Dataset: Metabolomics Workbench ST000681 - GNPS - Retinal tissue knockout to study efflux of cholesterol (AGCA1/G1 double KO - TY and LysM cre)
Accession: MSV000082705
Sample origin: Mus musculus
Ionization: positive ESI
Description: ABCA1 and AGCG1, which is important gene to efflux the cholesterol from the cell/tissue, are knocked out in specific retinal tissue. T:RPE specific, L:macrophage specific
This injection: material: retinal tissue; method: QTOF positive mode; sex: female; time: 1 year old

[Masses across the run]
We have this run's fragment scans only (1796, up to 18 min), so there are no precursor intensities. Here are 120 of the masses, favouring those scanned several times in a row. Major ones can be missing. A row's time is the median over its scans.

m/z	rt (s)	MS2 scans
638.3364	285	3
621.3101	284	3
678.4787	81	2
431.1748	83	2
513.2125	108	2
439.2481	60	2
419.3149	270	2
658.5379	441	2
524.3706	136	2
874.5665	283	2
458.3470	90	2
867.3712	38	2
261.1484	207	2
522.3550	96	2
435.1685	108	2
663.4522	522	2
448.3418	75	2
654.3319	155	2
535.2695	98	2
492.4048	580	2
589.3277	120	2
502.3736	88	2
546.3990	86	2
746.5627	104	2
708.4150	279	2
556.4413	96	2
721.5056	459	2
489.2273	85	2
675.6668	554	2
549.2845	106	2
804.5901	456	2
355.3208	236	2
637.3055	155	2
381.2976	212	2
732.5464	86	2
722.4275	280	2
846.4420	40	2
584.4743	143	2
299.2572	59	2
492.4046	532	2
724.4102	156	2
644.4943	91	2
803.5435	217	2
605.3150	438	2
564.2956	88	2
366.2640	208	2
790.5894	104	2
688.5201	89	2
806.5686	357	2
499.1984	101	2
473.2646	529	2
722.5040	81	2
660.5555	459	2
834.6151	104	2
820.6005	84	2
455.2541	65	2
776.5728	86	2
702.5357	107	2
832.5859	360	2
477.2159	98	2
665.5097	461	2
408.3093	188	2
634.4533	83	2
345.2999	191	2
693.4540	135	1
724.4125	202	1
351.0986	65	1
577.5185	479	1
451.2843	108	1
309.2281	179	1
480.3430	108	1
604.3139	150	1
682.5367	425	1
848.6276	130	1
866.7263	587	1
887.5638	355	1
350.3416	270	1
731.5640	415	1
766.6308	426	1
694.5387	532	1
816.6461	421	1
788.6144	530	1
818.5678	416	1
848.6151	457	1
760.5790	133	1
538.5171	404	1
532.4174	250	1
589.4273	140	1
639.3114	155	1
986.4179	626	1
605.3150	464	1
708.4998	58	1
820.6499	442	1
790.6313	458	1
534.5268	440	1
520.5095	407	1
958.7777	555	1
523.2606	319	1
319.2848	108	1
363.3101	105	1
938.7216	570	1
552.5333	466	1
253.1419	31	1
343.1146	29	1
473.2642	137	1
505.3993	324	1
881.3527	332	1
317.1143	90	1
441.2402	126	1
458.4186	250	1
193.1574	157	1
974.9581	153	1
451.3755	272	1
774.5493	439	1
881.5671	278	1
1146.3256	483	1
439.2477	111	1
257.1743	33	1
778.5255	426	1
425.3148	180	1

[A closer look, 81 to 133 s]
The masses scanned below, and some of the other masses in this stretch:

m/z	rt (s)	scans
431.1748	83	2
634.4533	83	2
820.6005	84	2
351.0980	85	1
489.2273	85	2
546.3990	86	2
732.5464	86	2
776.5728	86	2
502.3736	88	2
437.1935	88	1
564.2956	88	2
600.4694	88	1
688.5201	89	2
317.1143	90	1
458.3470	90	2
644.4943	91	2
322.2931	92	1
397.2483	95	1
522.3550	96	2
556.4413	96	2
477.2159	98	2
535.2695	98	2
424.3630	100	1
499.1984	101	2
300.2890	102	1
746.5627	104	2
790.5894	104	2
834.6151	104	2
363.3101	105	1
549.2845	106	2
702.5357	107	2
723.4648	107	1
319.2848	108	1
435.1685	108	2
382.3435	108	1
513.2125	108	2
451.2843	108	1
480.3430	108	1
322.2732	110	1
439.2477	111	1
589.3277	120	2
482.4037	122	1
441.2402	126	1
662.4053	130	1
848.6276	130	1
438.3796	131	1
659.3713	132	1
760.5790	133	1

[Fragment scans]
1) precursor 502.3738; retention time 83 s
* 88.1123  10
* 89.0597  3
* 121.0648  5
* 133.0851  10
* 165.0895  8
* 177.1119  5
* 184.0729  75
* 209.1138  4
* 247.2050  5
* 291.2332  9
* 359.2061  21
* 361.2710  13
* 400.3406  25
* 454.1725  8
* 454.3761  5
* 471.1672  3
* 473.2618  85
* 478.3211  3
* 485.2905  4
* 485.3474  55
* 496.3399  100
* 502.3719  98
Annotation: Mass differences fit NH3 to 485.3474. Fragments with one fitting formula: 88.1123 C5H14N+.

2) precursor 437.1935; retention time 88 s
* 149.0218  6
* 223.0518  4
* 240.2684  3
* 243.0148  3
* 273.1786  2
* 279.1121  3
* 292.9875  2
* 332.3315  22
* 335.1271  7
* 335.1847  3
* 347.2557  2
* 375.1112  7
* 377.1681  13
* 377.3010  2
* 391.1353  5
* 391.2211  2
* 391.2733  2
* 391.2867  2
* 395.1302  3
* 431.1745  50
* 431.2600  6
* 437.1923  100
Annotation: Fragment formulas: 335.1847 C19H27O5+, 335.1271 C21H19O4+. Tentative composition C24H30NaO6+.

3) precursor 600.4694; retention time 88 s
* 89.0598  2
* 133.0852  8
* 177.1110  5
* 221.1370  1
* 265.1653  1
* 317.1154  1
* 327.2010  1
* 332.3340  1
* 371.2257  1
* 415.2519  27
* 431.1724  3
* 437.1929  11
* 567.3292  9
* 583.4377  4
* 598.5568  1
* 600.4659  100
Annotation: Assigned product ions: 583.4377 C30H63O10+, 415.2519 C18H39O10+, 221.1370 C10H21O5+, 177.1110 C8H17O4+, 133.0852 C6H13O3+, 89.0598 C4H9O2+. [M+NH4]+ of C30H62O10; probably Polidocanol, CCCCCCCCCCCCOCCOCCOCCOCCOCCOCCOCCOCCOCCO or a near isomer. Class: Organooxygen compounds.

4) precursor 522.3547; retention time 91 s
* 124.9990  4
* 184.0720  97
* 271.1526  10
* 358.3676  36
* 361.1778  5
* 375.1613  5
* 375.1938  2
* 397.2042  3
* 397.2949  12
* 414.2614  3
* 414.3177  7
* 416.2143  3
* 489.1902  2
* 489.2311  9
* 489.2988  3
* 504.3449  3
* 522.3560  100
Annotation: Assigned ions: 358.3676 C22H48NO2+, 124.9990 C2H6O4P+. Composition C26H53NO7P+; not identified further. Class: Glycerophospholipids.

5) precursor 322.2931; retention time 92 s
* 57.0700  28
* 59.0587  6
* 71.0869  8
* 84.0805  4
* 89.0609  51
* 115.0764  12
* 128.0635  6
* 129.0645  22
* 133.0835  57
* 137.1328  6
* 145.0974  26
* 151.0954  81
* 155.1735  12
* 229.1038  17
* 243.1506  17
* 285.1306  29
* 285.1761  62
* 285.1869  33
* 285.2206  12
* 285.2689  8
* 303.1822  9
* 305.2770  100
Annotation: Fragments with one fitting formula: 57.0700 C4H9+.

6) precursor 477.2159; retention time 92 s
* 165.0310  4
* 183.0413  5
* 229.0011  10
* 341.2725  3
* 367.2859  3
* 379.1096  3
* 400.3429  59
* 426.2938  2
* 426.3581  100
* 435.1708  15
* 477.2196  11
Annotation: Tentative composition C22H39O7P2+. This scan alone may not settle the call. Much of the strong signal is not assigned to this ion.

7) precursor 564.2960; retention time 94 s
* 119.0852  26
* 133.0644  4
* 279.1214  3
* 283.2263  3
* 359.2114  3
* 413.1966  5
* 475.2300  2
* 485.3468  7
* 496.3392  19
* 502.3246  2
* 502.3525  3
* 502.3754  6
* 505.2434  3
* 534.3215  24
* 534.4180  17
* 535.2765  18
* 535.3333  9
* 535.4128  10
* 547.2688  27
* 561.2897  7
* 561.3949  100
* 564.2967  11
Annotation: Mass differences fit NH3 to 547.2688. Fragments with one fitting formula: 119.0852 C9H11+.

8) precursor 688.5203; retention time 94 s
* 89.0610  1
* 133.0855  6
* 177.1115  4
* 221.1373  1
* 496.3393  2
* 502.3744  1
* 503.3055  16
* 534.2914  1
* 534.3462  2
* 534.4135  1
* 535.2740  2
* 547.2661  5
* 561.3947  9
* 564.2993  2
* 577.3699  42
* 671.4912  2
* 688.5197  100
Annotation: Tentative composition C34H74NO12+. This scan alone may not settle the call.

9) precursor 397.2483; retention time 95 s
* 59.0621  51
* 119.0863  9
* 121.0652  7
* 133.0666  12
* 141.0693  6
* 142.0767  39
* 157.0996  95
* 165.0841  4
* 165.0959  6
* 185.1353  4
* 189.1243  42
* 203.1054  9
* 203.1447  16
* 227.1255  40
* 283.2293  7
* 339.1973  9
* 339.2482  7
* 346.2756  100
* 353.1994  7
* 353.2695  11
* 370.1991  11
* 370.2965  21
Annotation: Fragments with one fitting formula: 141.0693 C11H9+, 121.0652 C8H9O+.

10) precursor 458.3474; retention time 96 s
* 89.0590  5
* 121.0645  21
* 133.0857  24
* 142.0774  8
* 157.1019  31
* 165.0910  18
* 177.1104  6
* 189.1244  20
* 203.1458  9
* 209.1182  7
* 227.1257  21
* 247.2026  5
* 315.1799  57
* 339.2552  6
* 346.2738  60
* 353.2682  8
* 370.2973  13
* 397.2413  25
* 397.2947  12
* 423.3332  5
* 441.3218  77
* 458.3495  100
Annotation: Mass differences fit NH3 to 441.3218. Formula candidates: C25H48NO6+ 0.69. If right, neutral C25H44O6, [M+NH4]+. Assuming C25H48NO6+: assigned ions: 441.3218 C25H45O6+, 346.2738 C22H36NO2+, 315.1799 C16H27O6+, 165.0910 C10H13O2+, 157.1019 C12H13+, 121.0645 C8H9O+.

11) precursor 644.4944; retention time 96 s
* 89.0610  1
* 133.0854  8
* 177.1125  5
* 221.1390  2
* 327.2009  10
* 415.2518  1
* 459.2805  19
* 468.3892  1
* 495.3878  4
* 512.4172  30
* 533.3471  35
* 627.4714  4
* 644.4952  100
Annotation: Fragments: 459.2805 C20H43O11+, 327.2009 C14H31O8+. Composition C32H70NO11+; not identified further.

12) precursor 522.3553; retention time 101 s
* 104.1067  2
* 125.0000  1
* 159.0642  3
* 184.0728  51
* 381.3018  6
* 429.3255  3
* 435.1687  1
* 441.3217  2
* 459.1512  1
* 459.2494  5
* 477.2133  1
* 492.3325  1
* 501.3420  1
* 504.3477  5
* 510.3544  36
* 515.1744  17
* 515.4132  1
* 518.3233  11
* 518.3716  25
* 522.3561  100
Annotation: Assigned ions: 184.0728 C5H15NO4P+, 159.0642 C7H11O4+. Level 3: LPC 18:1 | C26H52NO7P | [M+H]+.

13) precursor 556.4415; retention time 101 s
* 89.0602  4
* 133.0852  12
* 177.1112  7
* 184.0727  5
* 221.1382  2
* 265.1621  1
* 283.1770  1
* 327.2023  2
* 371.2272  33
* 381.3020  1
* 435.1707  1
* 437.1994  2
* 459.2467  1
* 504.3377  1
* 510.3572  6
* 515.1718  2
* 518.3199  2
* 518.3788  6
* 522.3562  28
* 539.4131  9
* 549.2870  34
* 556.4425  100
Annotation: Mass differences fit NH3 to 539.4131. Assigned ions: 539.4131 C28H59O9+, 371.2272 C16H35O9+, 133.0852 C6H13O3+. Likely formula C28H58O9 ([M+NH4]+, ion C28H62NO9+).

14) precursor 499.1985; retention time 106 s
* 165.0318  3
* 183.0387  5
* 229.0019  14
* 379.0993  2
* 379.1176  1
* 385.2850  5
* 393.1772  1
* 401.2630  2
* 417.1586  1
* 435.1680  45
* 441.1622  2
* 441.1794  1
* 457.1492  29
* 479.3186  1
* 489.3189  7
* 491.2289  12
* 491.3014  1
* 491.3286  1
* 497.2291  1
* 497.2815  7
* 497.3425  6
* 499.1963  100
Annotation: Mass differences fit C3H6 to 457.1492. Tentative composition C22H38NaO7P2+. This ion alone may not settle the call.

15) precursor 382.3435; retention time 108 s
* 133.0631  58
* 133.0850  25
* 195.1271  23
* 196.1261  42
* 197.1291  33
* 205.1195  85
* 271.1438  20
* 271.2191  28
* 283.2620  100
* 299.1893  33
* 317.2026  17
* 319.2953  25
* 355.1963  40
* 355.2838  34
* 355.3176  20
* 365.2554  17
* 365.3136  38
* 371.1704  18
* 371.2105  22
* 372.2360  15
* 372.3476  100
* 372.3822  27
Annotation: Unknown.

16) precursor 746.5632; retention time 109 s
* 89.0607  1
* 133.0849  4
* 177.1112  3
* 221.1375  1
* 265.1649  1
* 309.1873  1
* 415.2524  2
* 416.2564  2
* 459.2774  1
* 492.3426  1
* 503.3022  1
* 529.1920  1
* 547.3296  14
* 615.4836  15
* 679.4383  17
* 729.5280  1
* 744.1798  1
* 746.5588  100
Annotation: Tentative composition C37H80NO13+.
Chance of each structure for C37H76O13 [M+NH4]+: 8% CCCCCCCCCCCC(C)OCCOCCOCCOCCOCCOCCOCCOCCOCCOCCOCCOCCO (in silico) | 7% CCCCCCCCCCCCCOCCOCCOCCOCCOCCOCCOCCOCCOCCOCCOCCOCCO | 85% not listed

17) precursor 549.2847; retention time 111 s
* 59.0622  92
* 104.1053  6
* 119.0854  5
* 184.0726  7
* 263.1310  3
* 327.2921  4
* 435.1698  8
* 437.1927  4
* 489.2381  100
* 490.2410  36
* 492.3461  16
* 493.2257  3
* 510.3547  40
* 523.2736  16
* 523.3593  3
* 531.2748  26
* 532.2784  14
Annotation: Mass differences fit H2O to 531.2748. Fragments with one fitting formula: 119.0854 C9H11+.

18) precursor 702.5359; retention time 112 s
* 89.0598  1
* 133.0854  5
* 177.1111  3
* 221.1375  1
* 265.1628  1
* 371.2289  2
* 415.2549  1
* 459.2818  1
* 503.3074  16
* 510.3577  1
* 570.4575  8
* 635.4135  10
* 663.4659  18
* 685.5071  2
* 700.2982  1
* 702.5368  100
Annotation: Mass differences fit NH3 to 685.5071. Assigned product ions: 685.5071 C35H73O12+, 503.3074 C22H47O12+, 177.1111 C8H17O4+, 133.0854 C6H13O3+. Tentative composition C35H76NO12+.

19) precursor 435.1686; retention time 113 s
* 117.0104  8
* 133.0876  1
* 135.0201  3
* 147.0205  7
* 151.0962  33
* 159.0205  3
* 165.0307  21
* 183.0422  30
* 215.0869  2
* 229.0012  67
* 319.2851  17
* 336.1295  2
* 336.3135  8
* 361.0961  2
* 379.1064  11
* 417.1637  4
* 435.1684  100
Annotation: Assigned ions: 379.1064 C15H25O7P2+, 229.0012 C5H11O6P2+, 165.0307 C5H10O4P+, 151.0962 C6H15O4+. Likely formula C19H32O7P2 ([M+H]+, ion C19H33O7P2+). Class: Benzene and substituted derivatives.
Chance of each structure for C19H32O7P2 [M+H]+: 20% CC(C)(C)c1ccc(OP2OCC(CO)(COP(O)O)CO2)c(C(C)(C)C)c1 (in silico) | 80% not listed

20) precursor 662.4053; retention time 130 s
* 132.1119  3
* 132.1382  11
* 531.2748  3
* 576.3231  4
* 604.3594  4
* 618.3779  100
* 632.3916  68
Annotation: Mass differences fit CH2O to 632.3916. Formula candidates: C40H56NO7+ 0.51. If right, neutral C40H55NO7, [M+H]+. Assuming C40H56NO7+: assigned ions: 632.3916 C39H54NO6+, 618.3779 C38H52NO6+.

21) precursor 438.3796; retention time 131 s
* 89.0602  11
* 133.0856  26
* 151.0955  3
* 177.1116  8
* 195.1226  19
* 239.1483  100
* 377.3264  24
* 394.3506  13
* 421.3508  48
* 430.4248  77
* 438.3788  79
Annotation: Fragment formulas: 421.3508 C23H49O6+, 239.1483 C10H23O6+. Likely formula C23H48O6 ([M+NH4]+, ion C23H52NO6+). Class: Organooxygen compounds.
Chance of each structure for C23H48O6 [M+NH4]+: 20% 2-[2-[2-[2-(2-tridecoxyethoxy)ethoxy]ethoxy]ethoxy]ethanol, CCCCCCCCCCCCCOCCOCCOCCOCCOCCO | 8% CCCCCCCCCCCC(C)OCCOCCOCCOCCOCCO (in silico) | 3% CC(C)CC(C)CCCC(C)CCOCCOCCOCCOCCOCCO | 69% not listed

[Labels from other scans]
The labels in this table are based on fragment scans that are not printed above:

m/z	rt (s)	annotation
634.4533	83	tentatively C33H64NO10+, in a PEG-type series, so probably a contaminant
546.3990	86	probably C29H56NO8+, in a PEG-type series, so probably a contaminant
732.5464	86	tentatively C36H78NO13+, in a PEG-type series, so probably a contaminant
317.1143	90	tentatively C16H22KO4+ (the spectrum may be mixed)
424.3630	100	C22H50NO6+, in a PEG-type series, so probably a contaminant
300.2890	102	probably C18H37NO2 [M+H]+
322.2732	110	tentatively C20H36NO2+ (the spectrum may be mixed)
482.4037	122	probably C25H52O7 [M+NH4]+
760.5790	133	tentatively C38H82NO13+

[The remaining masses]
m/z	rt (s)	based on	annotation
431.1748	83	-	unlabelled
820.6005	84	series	likely a PEG-type polymer or detergent, in a series 44.026 Da apart in neutral mass
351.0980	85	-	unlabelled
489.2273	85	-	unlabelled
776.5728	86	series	likely a PEG-type polymer or detergent, in a series 44.026 Da apart in neutral mass
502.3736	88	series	likely a PEG-type polymer or detergent, in a series 44.026 Da apart in neutral mass
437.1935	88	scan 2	tentatively C24H30NaO6+
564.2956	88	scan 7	unlabelled
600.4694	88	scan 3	likely Polidocanol or an isomer, C30H62O10 [M+NH4]+, usually a lab contaminant
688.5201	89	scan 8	tentatively C34H74NO12+, in a PEG-type series, so probably a contaminant
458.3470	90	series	likely a PEG-type polymer or detergent, in a series 44.026 Da apart in neutral mass
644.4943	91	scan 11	probably C32H70NO11+, in a PEG-type series, so probably a contaminant
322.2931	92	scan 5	unlabelled
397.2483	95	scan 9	unlabelled
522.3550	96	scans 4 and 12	LPC 18:1, C26H52NO7P [M+H]+
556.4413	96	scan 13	probably C28H58O9 [M+NH4]+, in a PEG-type series, so probably a contaminant
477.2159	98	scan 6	tentatively C22H39O7P2+ (the spectrum may be mixed)
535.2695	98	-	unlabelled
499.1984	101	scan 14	tentatively C22H38NaO7P2+
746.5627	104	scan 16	tentatively C37H80NO13+
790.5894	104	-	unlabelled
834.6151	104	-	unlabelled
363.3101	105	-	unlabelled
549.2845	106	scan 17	unlabelled
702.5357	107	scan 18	tentatively C35H76NO12+
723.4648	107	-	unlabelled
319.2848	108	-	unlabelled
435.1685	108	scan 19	probably C19H32O7P2 [M+H]+
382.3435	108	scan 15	unlabelled
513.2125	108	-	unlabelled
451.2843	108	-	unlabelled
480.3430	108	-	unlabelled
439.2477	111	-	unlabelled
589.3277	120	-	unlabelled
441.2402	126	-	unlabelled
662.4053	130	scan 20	unlabelled
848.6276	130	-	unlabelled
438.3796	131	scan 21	probably C23H48O6 [M+NH4]+
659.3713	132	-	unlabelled